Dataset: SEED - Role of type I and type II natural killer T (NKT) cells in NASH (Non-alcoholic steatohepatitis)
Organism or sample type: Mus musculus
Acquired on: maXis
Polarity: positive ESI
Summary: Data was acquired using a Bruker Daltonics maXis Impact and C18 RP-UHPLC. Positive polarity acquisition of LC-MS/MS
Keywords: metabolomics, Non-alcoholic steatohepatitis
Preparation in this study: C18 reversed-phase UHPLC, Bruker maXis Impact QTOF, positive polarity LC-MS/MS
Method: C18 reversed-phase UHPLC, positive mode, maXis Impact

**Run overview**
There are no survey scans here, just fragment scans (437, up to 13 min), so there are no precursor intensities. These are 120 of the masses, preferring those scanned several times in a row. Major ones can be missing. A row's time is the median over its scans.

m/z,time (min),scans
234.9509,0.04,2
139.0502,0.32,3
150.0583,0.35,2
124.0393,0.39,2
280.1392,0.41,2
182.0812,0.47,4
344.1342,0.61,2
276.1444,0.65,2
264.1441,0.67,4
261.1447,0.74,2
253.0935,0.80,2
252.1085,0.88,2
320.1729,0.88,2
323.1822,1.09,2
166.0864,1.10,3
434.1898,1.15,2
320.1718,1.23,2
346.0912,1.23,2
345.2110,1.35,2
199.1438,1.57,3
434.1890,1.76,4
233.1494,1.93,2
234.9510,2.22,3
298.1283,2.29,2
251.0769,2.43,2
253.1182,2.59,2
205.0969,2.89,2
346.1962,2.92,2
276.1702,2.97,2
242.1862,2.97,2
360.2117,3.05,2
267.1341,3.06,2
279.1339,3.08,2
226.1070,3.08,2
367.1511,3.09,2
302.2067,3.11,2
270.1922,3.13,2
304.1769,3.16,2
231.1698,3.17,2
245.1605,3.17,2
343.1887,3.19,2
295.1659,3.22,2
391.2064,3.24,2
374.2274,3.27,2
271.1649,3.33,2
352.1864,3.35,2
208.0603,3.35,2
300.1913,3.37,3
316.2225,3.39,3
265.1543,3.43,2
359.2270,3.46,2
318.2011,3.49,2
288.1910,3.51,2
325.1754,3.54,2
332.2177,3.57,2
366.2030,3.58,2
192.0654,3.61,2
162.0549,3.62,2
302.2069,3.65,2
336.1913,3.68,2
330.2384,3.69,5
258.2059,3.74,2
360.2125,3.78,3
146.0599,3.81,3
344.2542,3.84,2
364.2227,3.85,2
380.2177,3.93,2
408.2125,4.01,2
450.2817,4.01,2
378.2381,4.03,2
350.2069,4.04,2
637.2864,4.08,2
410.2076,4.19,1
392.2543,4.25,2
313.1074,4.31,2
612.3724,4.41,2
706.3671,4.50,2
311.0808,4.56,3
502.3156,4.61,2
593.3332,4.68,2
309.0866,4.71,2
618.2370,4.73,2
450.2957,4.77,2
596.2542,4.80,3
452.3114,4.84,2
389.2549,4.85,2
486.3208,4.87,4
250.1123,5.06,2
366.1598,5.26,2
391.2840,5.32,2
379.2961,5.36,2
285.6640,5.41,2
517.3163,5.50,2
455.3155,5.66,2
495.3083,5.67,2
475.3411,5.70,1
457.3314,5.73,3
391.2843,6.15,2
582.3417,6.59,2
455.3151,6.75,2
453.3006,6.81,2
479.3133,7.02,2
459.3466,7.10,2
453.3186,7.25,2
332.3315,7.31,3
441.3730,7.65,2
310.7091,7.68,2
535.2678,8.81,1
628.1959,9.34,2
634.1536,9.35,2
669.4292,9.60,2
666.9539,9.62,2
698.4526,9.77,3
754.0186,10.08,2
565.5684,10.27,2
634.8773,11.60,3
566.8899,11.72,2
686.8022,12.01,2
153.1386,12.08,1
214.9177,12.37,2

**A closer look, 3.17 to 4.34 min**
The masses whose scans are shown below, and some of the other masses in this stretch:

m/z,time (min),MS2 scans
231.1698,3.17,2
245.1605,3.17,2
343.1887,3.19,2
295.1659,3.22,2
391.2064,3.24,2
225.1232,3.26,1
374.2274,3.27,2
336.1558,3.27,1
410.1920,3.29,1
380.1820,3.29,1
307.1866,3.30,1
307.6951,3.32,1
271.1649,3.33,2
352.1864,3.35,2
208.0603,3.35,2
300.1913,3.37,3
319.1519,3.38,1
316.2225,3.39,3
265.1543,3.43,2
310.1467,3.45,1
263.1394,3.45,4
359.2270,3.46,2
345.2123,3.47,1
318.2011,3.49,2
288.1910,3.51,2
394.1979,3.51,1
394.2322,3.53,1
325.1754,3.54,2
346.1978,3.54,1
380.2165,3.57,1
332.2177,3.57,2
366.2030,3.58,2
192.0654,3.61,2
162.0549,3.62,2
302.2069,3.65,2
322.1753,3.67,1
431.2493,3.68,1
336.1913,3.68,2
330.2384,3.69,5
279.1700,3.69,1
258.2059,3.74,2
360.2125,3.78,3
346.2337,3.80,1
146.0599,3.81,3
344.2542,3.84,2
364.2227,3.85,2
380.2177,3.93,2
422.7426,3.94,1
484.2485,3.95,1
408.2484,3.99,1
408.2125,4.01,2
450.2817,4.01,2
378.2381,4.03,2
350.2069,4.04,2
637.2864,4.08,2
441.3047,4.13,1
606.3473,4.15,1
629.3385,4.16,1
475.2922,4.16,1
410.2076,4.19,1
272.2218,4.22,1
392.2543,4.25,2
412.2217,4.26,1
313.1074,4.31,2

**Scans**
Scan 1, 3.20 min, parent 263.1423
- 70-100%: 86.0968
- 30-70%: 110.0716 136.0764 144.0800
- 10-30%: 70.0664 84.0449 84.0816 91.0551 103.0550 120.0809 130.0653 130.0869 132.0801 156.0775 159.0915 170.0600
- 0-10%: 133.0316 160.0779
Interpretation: [M+H]+ of C11H22N2O3S; a weak lead is H-Ile-Met-OH, CCC(C)C(N)C(=O)NC(CCSC)C(=O)O or something close to it. (p = 0.54).
Assigned peaks:
  m/z 159.0915 C10H11N2+
  m/z 144.0800 C10H10N+
  m/z 136.0764 C8H10NO+
  m/z 133.0316 C5H9O2S+ loss of C6H14N2O
  m/z 132.0801 C9H10N+
  m/z 130.0869 C6H12NO2+ loss of C5H11NOS
  m/z 130.0653 C9H8N+
  m/z 103.0550 C8H7+
  m/z 91.0551 C7H7+
  m/z 86.0968 C5H12N+ loss of C6H11NO3S
  m/z 84.0816 C5H10N+ loss of C6H13NO3S
  m/z 84.0449 C4H6NO+ loss of C7H17NO2S

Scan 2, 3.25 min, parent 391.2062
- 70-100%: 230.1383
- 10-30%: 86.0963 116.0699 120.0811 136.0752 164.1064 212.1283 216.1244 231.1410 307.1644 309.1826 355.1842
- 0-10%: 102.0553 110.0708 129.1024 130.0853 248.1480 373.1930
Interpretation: Likely formula C17H30N2O8 ([M+H]+, ion C17H31N2O8+). (p = 0.87). Likely class: Carboxylic acids and derivatives. A better scan would help confirm this.
Structure candidates for C17H30N2O8 [M+H]+, most likely first:
  16% CC(C)CC(NCC(=O)C(O)C(O)C(O)CO)C(=O)N1CCCC1C(=O)O (in silico)
  84% other
Assigned peaks:
  m/z 307.1644 C16H23N2O4+
  m/z 230.1383 C11H20NO4+ loss of C6H11NO4
  m/z 212.1283 C11H18NO3+ loss of C6H13NO5
  m/z 164.1064 C10H14NO+
  m/z 136.0752 C8H10NO+
  m/z 129.1024 C6H13N2O+
  m/z 116.0699 C5H10NO2+
  m/z 102.0553 C4H8NO2+
  m/z 86.0963 C5H12N+

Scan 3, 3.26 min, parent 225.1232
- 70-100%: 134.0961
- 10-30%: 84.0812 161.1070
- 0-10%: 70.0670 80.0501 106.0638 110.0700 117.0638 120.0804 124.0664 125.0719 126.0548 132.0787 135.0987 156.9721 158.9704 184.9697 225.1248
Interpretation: Tentative composition C11H17N2O3+. (p = 0.63).
Assigned peaks:
  m/z 225.1248 precursor
  m/z 161.1070 C10H13N2+ loss of CH2O2 + H2O
  m/z 134.0961 C9H12N+ loss of C2H5NO3
  m/z 126.0548 C6H8NO2+ loss of C5H9NO
  m/z 125.0719 C6H9N2O+ loss of C5H8O2
  m/z 84.0812 C5H10N+ loss of C6H7NO3
  m/z 80.0501 C5H6N+ loss of C6H11NO3

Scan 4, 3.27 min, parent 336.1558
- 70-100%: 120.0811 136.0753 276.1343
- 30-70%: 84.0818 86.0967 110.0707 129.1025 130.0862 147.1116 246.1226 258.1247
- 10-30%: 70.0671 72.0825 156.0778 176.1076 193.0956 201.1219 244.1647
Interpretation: Tentative composition C16H22N3O5+. The call may need more than this one scan. (p = 0.62).
Structure candidates for C16H21N3O5 [M+H]+, most likely first:
  39% Tyr-Gly-Pro, NC(Cc1ccc(O)cc1)C(=O)NCC(=O)N1CCCC1C(=O)O
  61% other
Assigned peaks:
  m/z 276.1343 C14H18N3O3+ loss of C2H4O2
  m/z 176.1076 C11H14NO+ loss of C5H8N2O4
  m/z 136.0753 C8H10NO+
  m/z 130.0862 C6H12NO2+
  m/z 129.1025 C6H13N2O+
  m/z 110.0707 C5H8N3+
  m/z 86.0967 C5H12N+

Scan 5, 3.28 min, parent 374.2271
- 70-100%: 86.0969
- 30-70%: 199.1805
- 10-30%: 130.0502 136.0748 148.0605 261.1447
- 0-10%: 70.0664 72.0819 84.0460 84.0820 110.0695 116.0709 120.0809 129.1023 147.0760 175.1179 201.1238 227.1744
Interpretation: [M+H]+ of C17H31N3O6; a weak lead is Leu-Ile-Glu, CCC(C)C(NC(=O)C(N)CC(C)C)C(=O)NC(CCC(=O)O)C(=O)O or something close to it. (p = 0.51).
Assigned peaks:
  m/z 261.1447 C11H21N2O5+ loss of C6H11NO
  m/z 227.1744 C12H23N2O2+ loss of C5H9NO4
  m/z 201.1238 C9H17N2O3+ loss of C8H15NO3
  m/z 199.1805 C11H23N2O+ loss of C6H9NO5
  m/z 148.0605 C5H10NO4+
  m/z 147.0760 C5H11N2O3+
  m/z 136.0748 C8H10NO+
  m/z 130.0502 C5H8NO3+
  m/z 129.1023 C6H13N2O+
  m/z 116.0709 C5H10NO2+
  m/z 86.0969 C5H12N+

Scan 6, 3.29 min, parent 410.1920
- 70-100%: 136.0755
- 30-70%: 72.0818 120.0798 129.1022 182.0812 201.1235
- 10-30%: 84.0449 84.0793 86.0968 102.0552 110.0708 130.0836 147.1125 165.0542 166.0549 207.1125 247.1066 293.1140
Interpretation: [M+H]+ of C19H27N3O7; a weak lead is Glu-Val-Tyr, CC(C)C(NC(=O)C(N)CCC(=O)O)C(=O)NC(Cc1ccc(O)cc1)C(=O)O or something close to it. (p = 0.52).
Structure candidates for C19H27N3O7 [M+H]+, most likely first:
  8% Glu-Val-Tyr, CC(C)C(NC(=O)C(N)CCC(=O)O)C(=O)NC(Cc1ccc(O)cc1)C(=O)O
  5% Val-Glu-Tyr, CC(C)C(N)C(=O)NC(CCC(=O)O)C(=O)NC(Cc1ccc(O)cc1)C(=O)O
  87% other
Assigned peaks:
  m/z 293.1140 C14H17N2O5+ loss of C5H11NO2
  m/z 207.1125 C11H15N2O2+
  m/z 201.1235 C9H17N2O3+
  m/z 182.0812 C9H12NO3+
  m/z 165.0542 C9H9O3+
  m/z 147.1125 C6H15N2O2+
  m/z 136.0755 C8H10NO+
  m/z 129.1022 C6H13N2O+
  m/z 110.0708 C5H8N3+
  m/z 102.0552 C4H8NO2+
  m/z 86.0968 C5H12N+
  m/z 84.0449 C4H6NO+
  m/z 72.0818 C4H10N+

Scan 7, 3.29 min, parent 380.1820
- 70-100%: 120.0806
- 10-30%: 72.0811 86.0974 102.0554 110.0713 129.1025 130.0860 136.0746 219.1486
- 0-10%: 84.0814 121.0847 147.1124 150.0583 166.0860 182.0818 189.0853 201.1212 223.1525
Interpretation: Likely formula C18H25N3O6 ([M+H]+, ion C18H26N3O6+). (p = 0.80).
Structure candidates for C18H25N3O6 [M+H]+, most likely first:
  20% Val-Phe-Asp, CC(C)C(N)C(=O)NC(Cc1ccccc1)C(=O)NC(CC(=O)O)C(=O)O
  80% other
Assigned peaks:
  m/z 219.1486 C13H19N2O+ loss of C5H7NO5
  m/z 182.0818 C9H12NO3+ loss of C9H14N2O3
  m/z 166.0860 C9H12NO2+
  m/z 147.1124 C6H15N2O2+
  m/z 130.0860 C6H12NO2+
  m/z 129.1025 C6H13N2O+
  m/z 110.0713 C5H8N3+
  m/z 102.0554 C4H8NO2+
  m/z 84.0814 C5H10N+
  m/z 72.0811 C4H10N+

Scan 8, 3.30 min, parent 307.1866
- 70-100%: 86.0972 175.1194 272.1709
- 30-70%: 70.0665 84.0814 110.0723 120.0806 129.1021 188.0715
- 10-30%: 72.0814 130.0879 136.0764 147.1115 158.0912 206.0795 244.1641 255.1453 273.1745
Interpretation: Fragments with one fitting formula: 129.1021 C6H13N2O+, 84.0814 C5H10N+, 72.0814 C4H10N+. Often a marker: 84.0814 (lysine or pipecolate immonium); isomers are possible. No formula scored well. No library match.

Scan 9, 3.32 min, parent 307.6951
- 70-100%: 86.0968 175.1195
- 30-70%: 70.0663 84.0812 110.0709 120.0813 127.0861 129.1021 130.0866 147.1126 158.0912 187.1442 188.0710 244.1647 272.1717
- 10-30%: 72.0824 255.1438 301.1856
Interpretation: Fragments with one fitting formula: 86.0968 C5H12N+, 84.0812 C5H10N+. Often a marker: 86.0968 (leucine or isoleucine immonium), 84.0812 (lysine or pipecolate immonium); isomers are possible. No formula scored well. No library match.

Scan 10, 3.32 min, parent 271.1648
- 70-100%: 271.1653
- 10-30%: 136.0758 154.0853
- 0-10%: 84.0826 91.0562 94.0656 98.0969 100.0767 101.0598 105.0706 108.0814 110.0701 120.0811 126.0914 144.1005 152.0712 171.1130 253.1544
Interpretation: Likely formula C13H22N2O4 ([M+H]+, ion C13H23N2O4+). (p = 0.76).
Structure candidates for C13H22N2O4 [M+H]+, most likely first:
  10% O=C(O)CCCCN=CCC=NCCCCC(=O)O (in silico)
  90% other
Assigned peaks:
  m/z 271.1653 precursor
  m/z 253.1544 C13H21N2O3+ loss of H2O
  m/z 171.1130 C8H15N2O2+ loss of C5H8O2
  m/z 154.0853 C8H12NO2+ loss of C5H11NO2
  m/z 152.0712 C8H10NO2+ loss of C5H13NO2
  m/z 136.0758 C8H10NO+ loss of C5H13NO3
  m/z 126.0914 C7H12NO+ loss of C6H11NO3
  m/z 108.0814 C7H10N+ loss of C6H13NO4
  m/z 105.0706 C8H9+ loss of C5H14N2O4
  m/z 101.0598 C5H9O2+ loss of C8H14N2O2
  m/z 100.0767 C5H10NO+ loss of C8H13NO3
  m/z 98.0969 C6H12N+ loss of C7H11NO4
  m/z 94.0656 C6H8N+ loss of C7H15NO4

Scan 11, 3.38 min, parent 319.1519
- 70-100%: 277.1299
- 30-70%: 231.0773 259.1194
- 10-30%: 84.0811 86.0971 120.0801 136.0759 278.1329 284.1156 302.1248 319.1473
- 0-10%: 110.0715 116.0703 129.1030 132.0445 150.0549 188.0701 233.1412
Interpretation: Tentative composition C14H19N6O3+. A better scan would help confirm this. (p = 0.73).
Assigned peaks:
  m/z 302.1248 C14H16N5O3+ loss of NH3
  m/z 277.1299 C13H17N4O3+ loss of CH2N2
  m/z 259.1194 C13H15N4O2+ loss of CH4N2O
  m/z 231.0773 C12H11N2O3+ loss of C2H8N4
  m/z 188.0701 C11H10NO2+ loss of C3H9N5O
  m/z 150.0549 C8H8NO2+ loss of C6H11N5O
  m/z 136.0759 C8H10NO+ loss of C6H9N5O2
  m/z 132.0445 C8H6NO+ loss of C6H13N5O2
  m/z 129.1030 C6H13N2O+ loss of C8H6N4O2
  m/z 116.0703 C5H10NO2+
  m/z 110.0715 C5H8N3+
  m/z 86.0971 C5H12N+
  m/z 84.0811 C5H10N+

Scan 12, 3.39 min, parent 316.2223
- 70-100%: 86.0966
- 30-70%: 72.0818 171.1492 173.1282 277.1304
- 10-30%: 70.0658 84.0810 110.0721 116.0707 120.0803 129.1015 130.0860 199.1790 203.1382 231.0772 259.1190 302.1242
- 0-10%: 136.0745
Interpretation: Likely formula C15H29N3O4 ([M+H]+, ion C15H30N3O4+). (p = 0.86).
Assigned peaks:
  m/z 203.1382 C9H19N2O3+ loss of C6H11NO
  m/z 173.1282 C8H17N2O2+ loss of C7H13NO2
  m/z 171.1492 C9H19N2O+ loss of C6H11NO3
  m/z 130.0860 C6H12NO2+ loss of C9H18N2O2
  m/z 129.1015 C6H13N2O+ loss of C9H17NO3
  m/z 116.0707 C5H10NO2+
  m/z 110.0721 C5H8N3+
  m/z 86.0966 C5H12N+
  m/z 84.0810 C5H10N+
  m/z 72.0818 C4H10N+
  m/z 70.0658 C4H8N+

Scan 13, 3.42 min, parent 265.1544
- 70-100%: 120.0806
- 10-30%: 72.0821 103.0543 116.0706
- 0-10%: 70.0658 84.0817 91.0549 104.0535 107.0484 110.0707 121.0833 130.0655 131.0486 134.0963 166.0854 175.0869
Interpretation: [M+H]+ of C14H20N2O3; probably Phenylalanylvaline, CC(C)C(NC(=O)C(N)Cc1ccccc1)C(=O)O or a near isomer. (p = 0.74). Likely class: Carboxylic acids and derivatives.
Assigned peaks:
  m/z 166.0854 C9H12NO2+ loss of C5H9NO
  m/z 116.0706 C5H10NO2+ loss of C9H11NO
  m/z 103.0543 C8H7+ loss of C6H14N2O3
  m/z 91.0549 C7H7+ loss of C7H14N2O3
  m/z 70.0658 C4H8N+ loss of C10H13NO3

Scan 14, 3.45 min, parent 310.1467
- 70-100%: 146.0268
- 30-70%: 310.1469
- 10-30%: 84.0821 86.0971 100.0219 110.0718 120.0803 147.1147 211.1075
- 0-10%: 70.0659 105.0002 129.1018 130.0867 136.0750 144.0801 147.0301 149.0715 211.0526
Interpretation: Tentative composition C16H24NO3S+. A better scan would help confirm this. (p = 0.72).
Structure candidates for C16H23NO3S [M+H]+, most likely first:
  21% CCC(C)(C)c1ccc(OCC2NC(C(=O)O)CS2)cc1
  4% Cc1ccc(C(C)(C)C)c(OCC2NC(C(=O)O)CS2)c1
  75% other
Assigned peaks:
  m/z 310.1469 precursor
  m/z 146.0268 C5H8NO2S+ loss of C11H16O
  m/z 144.0801 C10H10N+ loss of C6H14O3S
  m/z 136.0750 C8H10NO+ loss of C8H14O2S
  m/z 130.0867 C6H12NO2+ loss of C10H12OS
  m/z 105.0002 C3H5O2S+
  m/z 100.0219 C4H6NS+
  m/z 86.0971 C5H12N+
  m/z 70.0659 C4H8N+

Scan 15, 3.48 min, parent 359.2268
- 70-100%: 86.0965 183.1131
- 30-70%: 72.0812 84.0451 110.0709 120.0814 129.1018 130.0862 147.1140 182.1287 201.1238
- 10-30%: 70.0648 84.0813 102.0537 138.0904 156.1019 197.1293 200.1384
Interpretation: [M+H]+ of C16H30N4O5; a weak lead is Gln-Val-Leu, CC(C)CC(NC(=O)C(NC(=O)C(N)CCC(N)=O)C(C)C)C(=O)O or something close to it. (p = 0.50).
Structure candidates for C16H30N4O5 [M+H]+, most likely first:
  28% Gln-Val-Leu, CC(C)CC(NC(=O)C(NC(=O)C(N)CCC(N)=O)C(C)C)C(=O)O
  8% Gln-Val-Ile, CCC(C)C(NC(=O)C(NC(=O)C(N)CCC(N)=O)C(C)C)C(=O)O
  64% other
Assigned peaks:
  m/z 201.1238 C9H17N2O3+ loss of C7H14N2O2
  m/z 200.1384 C9H18N3O2+ loss of C7H13NO3
  m/z 197.1293 C10H17N2O2+ loss of C6H14N2O3
  m/z 183.1131 C9H15N2O2+ loss of C7H16N2O3
  m/z 182.1287 C9H16N3O+ loss of C7H15NO4
  m/z 156.1019 C8H14NO2+
  m/z 138.0904 C8H12NO+
  m/z 130.0862 C6H12NO2+
  m/z 129.1018 C6H13N2O+
  m/z 110.0709 C5H8N3+
  m/z 86.0965 C5H12N+
  m/z 84.0813 C5H10N+
  m/z 84.0451 C4H6NO+
  m/z 72.0812 C4H10N+
  m/z 70.0648 C4H8N+

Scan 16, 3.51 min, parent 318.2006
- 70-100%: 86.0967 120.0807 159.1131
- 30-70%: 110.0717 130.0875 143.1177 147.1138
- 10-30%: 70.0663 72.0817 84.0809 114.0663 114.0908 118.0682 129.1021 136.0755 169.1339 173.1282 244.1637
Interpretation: Tentative composition C14H28N3O5+. This ion alone may not settle the call. (p = 0.59).
Assigned peaks:
  m/z 173.1282 C8H17N2O2+ loss of C6H11NO3
  m/z 169.1339 C9H17N2O+ loss of C5H11NO4
  m/z 159.1131 C7H15N2O2+ loss of C7H13NO3
  m/z 147.1138 C6H15N2O2+ loss of C8H13NO3
  m/z 143.1177 C7H15N2O+ loss of C7H13NO4
  m/z 136.0755 C8H10NO+
  m/z 129.1021 C6H13N2O+ loss of C8H15NO4
  m/z 114.0908 C6H12NO+
  m/z 114.0663 C4H8N3O+
  m/z 110.0717 C5H8N3+
  m/z 86.0967 C5H12N+
  m/z 84.0809 C5H10N+
  m/z 72.0817 C4H10N+

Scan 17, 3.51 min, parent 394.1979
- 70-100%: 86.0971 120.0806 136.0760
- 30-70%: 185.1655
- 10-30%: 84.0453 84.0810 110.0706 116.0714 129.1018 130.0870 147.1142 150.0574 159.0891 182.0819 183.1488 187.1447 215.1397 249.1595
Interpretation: [M+H]+ of C19H27N3O6; probably Glu-Val-Phe, CC(C)C(NC(=O)C(N)CCC(=O)O)C(=O)NC(Cc1ccccc1)C(=O)O or a near isomer. A better scan would help confirm this. (p = 0.83).
Assigned peaks:
  m/z 249.1595 C14H21N2O2+ loss of C5H7NO4
  m/z 215.1397 C10H19N2O3+ loss of C9H9NO3
  m/z 187.1447 C9H19N2O2+
  m/z 185.1655 C10H21N2O+
  m/z 183.1488 C10H19N2O+
  m/z 182.0819 C9H12NO3+
  m/z 136.0760 C8H10NO+
  m/z 130.0870 C6H12NO2+
  m/z 129.1018 C6H13N2O+
  m/z 116.0714 C5H10NO2+
  m/z 110.0706 C5H8N3+
  m/z 86.0971 C5H12N+
  m/z 84.0810 C5H10N+
  m/z 84.0453 C4H6NO+

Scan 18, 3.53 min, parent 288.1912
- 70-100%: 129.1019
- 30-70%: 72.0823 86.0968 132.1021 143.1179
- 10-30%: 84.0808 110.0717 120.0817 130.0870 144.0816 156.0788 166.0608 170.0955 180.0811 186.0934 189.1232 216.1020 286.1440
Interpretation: Likely formula C13H25N3O4 ([M+H]+, ion C13H26N3O4+). (p = 0.86).
Structure candidates for C13H25N3O4 [M+H]+, most likely first:
  9% Gly-Val-Ile, CCC(C)C(NC(=O)C(NC(=O)CN)C(C)C)C(=O)O
  7% Gly-Val-Leu, CC(C)CC(NC(=O)C(NC(=O)CN)C(C)C)C(=O)O
  84% other
Assigned peaks:
  m/z 189.1232 C8H17N2O3+ loss of C5H9NO
  m/z 170.0955 C12H12N+
  m/z 144.0816 C10H10N+
  m/z 143.1179 C7H15N2O+ loss of C6H11NO3
  m/z 132.1021 C6H14NO2+ loss of C7H12N2O2
  m/z 130.0870 C6H12NO2+ loss of C7H14N2O2
  m/z 129.1019 C6H13N2O+ loss of C7H13NO3
  m/z 110.0717 C5H8N3+ loss of C8H18O4
  m/z 86.0968 C5H12N+
  m/z 84.0808 C5H10N+

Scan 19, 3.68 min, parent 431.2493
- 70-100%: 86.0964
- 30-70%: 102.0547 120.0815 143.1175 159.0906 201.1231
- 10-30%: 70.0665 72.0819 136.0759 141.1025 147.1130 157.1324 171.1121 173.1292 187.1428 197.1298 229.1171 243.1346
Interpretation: Fragments with one fitting formula: 147.1130 C6H15N2O2+, 141.1025 C7H13N2O+, 136.0759 C8H10NO+, 102.0547 C4H8NO2+, 86.0964 C5H12N+. Often a marker: 136.0759 (tyrosine immonium), 86.0964 (leucine or isoleucine immonium); isomers are possible. No formula scored well. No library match.

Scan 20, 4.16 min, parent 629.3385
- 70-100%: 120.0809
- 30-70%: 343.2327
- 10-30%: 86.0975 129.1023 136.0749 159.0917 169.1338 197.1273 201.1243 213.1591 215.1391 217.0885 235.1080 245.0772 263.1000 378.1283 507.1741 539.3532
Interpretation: Fragments with one fitting formula: 169.1338 C9H17N2O+, 159.0917 C10H11N2+, 129.1023 C6H13N2O+. No formula scored well. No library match.

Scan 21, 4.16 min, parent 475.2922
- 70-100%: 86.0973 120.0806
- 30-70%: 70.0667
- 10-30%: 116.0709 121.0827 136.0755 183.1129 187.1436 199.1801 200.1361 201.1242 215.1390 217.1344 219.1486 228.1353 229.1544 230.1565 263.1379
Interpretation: Fragments with one fitting formula: 136.0755 C8H10NO+, 116.0709 C5H10NO2+. Often a marker: 136.0755 (tyrosine immonium); isomers are possible. No formula scored well. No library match.

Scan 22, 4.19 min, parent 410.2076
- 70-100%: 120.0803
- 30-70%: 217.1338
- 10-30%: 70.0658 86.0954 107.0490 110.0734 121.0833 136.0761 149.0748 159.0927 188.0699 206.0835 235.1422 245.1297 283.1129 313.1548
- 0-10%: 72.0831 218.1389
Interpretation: Tentative composition C23H28N3O4+. (p = 0.54).
Structure candidates for C23H27N3O4 [M+H]+, most likely first:
  12% Pro-Phe-Phe, O=C(O)C(Cc1ccccc1)NC(=O)C(Cc1ccccc1)NC(=O)C1CCCN1
  88% other
Assigned peaks:
  m/z 313.1548 C18H21N2O3+ loss of C5H7NO
  m/z 217.1338 C13H17N2O+ loss of C10H11NO3
  m/z 206.0835 C14H10N2+•
  m/z 188.0699 C11H10NO2+
  m/z 136.0761 C8H10NO+
  m/z 107.0490 C7H7O+
  m/z 70.0658 C4H8N+

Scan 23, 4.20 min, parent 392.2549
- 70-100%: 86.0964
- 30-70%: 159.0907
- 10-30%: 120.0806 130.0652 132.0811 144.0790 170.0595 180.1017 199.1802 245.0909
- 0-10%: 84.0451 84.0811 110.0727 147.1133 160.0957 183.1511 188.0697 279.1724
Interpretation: Likely formula C21H33N3O4 ([M+H]+, ion C21H34N3O4+). A better scan would help confirm this. (p = 0.79).
Assigned peaks:
  m/z 199.1802 C11H23N2O+ loss of C10H11NO3
  m/z 188.0697 C11H10NO2+
  m/z 180.1017 C10H14NO2+
  m/z 170.0595 C11H8NO+
  m/z 159.0907 C10H11N2+
  m/z 147.1133 C6H15N2O2+
  m/z 132.0811 C9H10N+
  m/z 130.0652 C9H8N+
  m/z 86.0964 C5H12N+
  m/z 84.0811 C5H10N+
  m/z 84.0451 C4H6NO+

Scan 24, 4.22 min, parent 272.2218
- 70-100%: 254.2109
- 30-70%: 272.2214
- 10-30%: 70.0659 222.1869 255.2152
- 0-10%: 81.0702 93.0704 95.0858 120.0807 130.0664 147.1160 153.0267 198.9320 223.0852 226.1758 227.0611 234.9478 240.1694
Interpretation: [M+H]+ of C15H29NO3; best candidate, uncertain: COC(=O)CCCCCCCC1CCC(O)C(C)N1. (p = 0.51).
Structure candidates for C15H29NO3 [M+H]+, most likely first:
  51% COC(=O)CCCCCCCC1CCC(O)C(C)N1
  49% other
Assigned peaks:
  m/z 272.2214 precursor
  m/z 254.2109 C15H28NO2+ loss of H2O
  m/z 147.1160 C11H15+
  m/z 95.0858 C7H11+ loss of C8H19NO3
  m/z 93.0704 C7H9+
  m/z 81.0702 C6H9+ loss of C9H21NO3
  m/z 70.0659 C4H8N+

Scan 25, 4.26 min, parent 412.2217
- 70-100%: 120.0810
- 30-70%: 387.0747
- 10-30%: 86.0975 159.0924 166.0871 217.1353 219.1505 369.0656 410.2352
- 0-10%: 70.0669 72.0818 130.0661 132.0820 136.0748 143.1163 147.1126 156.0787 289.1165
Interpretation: Likely formula C23H29N3O4 ([M+H]+, ion C23H30N3O4+). (p = 0.74).
Structure candidates for C23H29N3O4 [M+H]+, most likely first:
  44% Val-Phe-Phe, CC(C)C(N)C(=O)NC(Cc1ccccc1)C(=O)NC(Cc1ccccc1)C(=O)O
  3% Phe-Val-Phe, CC(C)C(NC(=O)C(N)Cc1ccccc1)C(=O)NC(Cc1ccccc1)C(=O)O
  53% other
Assigned peaks:
  m/z 166.0871 C9H12NO2+
  m/z 159.0924 C10H11N2+
  m/z 147.1126 C6H15N2O2+
  m/z 136.0748 C8H10NO+
  m/z 130.0661 C9H8N+

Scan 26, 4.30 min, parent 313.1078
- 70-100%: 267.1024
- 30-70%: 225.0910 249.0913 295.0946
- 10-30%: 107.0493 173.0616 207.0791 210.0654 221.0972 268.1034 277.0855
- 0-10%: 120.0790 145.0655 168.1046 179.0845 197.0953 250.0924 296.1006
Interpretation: Likely formula C18H16O5 ([M+H]+, ion C18H17O5+). (p = 0.88).
Assigned peaks:
  m/z 277.0855 C18H13O3+ loss of 2 H2O
  m/z 267.1024 C17H15O3+ loss of CH2O2
  m/z 249.0913 C17H13O2+ loss of CH2O2 + H2O
  m/z 225.0910 C15H13O2+ loss of C3H4O3
  m/z 197.0953 C14H13O+ loss of C4H4O4
  m/z 179.0845 C14H11+ loss of C4H6O5
  m/z 145.0655 C10H9O+ loss of C8H8O4
  m/z 107.0493 C7H7O+

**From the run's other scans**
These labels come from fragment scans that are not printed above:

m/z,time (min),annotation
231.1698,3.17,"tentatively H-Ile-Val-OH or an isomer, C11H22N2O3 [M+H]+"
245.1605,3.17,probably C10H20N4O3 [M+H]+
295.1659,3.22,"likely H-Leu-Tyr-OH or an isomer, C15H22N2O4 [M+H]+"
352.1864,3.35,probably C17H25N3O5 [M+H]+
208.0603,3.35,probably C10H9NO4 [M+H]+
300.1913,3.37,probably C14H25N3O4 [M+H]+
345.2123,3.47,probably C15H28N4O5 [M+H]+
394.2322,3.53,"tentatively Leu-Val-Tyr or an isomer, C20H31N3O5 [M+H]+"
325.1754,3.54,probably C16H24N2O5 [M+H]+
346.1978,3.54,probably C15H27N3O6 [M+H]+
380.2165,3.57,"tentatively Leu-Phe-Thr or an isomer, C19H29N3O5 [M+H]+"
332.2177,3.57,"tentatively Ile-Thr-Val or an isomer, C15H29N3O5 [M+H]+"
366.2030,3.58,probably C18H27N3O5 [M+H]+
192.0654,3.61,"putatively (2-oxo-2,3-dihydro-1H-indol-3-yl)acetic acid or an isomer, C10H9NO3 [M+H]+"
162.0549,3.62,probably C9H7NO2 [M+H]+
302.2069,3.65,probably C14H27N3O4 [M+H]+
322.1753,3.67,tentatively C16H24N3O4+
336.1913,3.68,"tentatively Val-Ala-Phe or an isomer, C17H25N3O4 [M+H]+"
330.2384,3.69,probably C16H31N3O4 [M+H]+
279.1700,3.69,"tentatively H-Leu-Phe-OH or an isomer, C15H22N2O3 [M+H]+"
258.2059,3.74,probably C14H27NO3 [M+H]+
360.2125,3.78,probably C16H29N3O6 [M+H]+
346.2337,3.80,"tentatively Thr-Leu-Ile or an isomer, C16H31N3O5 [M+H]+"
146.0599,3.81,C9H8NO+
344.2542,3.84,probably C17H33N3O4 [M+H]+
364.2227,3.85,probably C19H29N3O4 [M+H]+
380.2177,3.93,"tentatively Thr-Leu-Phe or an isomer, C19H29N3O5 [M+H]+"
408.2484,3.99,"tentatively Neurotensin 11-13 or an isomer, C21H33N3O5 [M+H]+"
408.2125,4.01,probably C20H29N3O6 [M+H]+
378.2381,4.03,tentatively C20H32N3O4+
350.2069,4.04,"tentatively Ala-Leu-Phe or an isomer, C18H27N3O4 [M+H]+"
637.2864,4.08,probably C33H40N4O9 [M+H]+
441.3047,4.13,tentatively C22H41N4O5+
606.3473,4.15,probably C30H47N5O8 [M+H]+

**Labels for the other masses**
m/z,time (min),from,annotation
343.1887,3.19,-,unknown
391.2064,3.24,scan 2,probably C17H30N2O8 [M+H]+
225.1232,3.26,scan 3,tentatively C11H17N2O3+
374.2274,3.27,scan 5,"tentatively Leu-Ile-Glu or an isomer, C17H31N3O6 [M+H]+"
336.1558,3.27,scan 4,tentatively C16H22N3O5+
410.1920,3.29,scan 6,"tentatively Glu-Val-Tyr or an isomer, C19H27N3O7 [M+H]+"
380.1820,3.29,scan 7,probably C18H25N3O6 [M+H]+
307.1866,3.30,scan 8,unknown
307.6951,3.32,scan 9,unknown
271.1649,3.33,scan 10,probably C13H22N2O4 [M+H]+
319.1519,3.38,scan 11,tentatively C14H19N6O3+
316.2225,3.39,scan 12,probably C15H29N3O4 [M+H]+
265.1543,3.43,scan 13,"likely Phenylalanylvaline or an isomer, C14H20N2O3 [M+H]+"
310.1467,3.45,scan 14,tentatively C16H24NO3S+
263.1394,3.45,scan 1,"tentatively H-Ile-Met-OH or an isomer, C11H22N2O3S [M+H]+"
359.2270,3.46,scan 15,"tentatively Gln-Val-Leu or an isomer, C16H30N4O5 [M+H]+"
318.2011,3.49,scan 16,tentatively C14H28N3O5+
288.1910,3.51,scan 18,probably C13H25N3O4 [M+H]+
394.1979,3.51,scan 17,"likely Glu-Val-Phe or an isomer, C19H27N3O6 [M+H]+"
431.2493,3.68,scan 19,unknown
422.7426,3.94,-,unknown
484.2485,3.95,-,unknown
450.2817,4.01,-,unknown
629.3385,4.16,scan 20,unknown
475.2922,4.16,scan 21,unknown
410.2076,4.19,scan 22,tentatively C23H28N3O4+
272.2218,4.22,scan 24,"tentatively COC(=O)CCCCCCCC1CCC(O)C(C)N1, C15H29NO3 [M+H]+"
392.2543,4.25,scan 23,probably C21H33N3O4 [M+H]+
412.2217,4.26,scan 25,probably C23H29N3O4 [M+H]+
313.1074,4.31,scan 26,probably C18H16O5 [M+H]+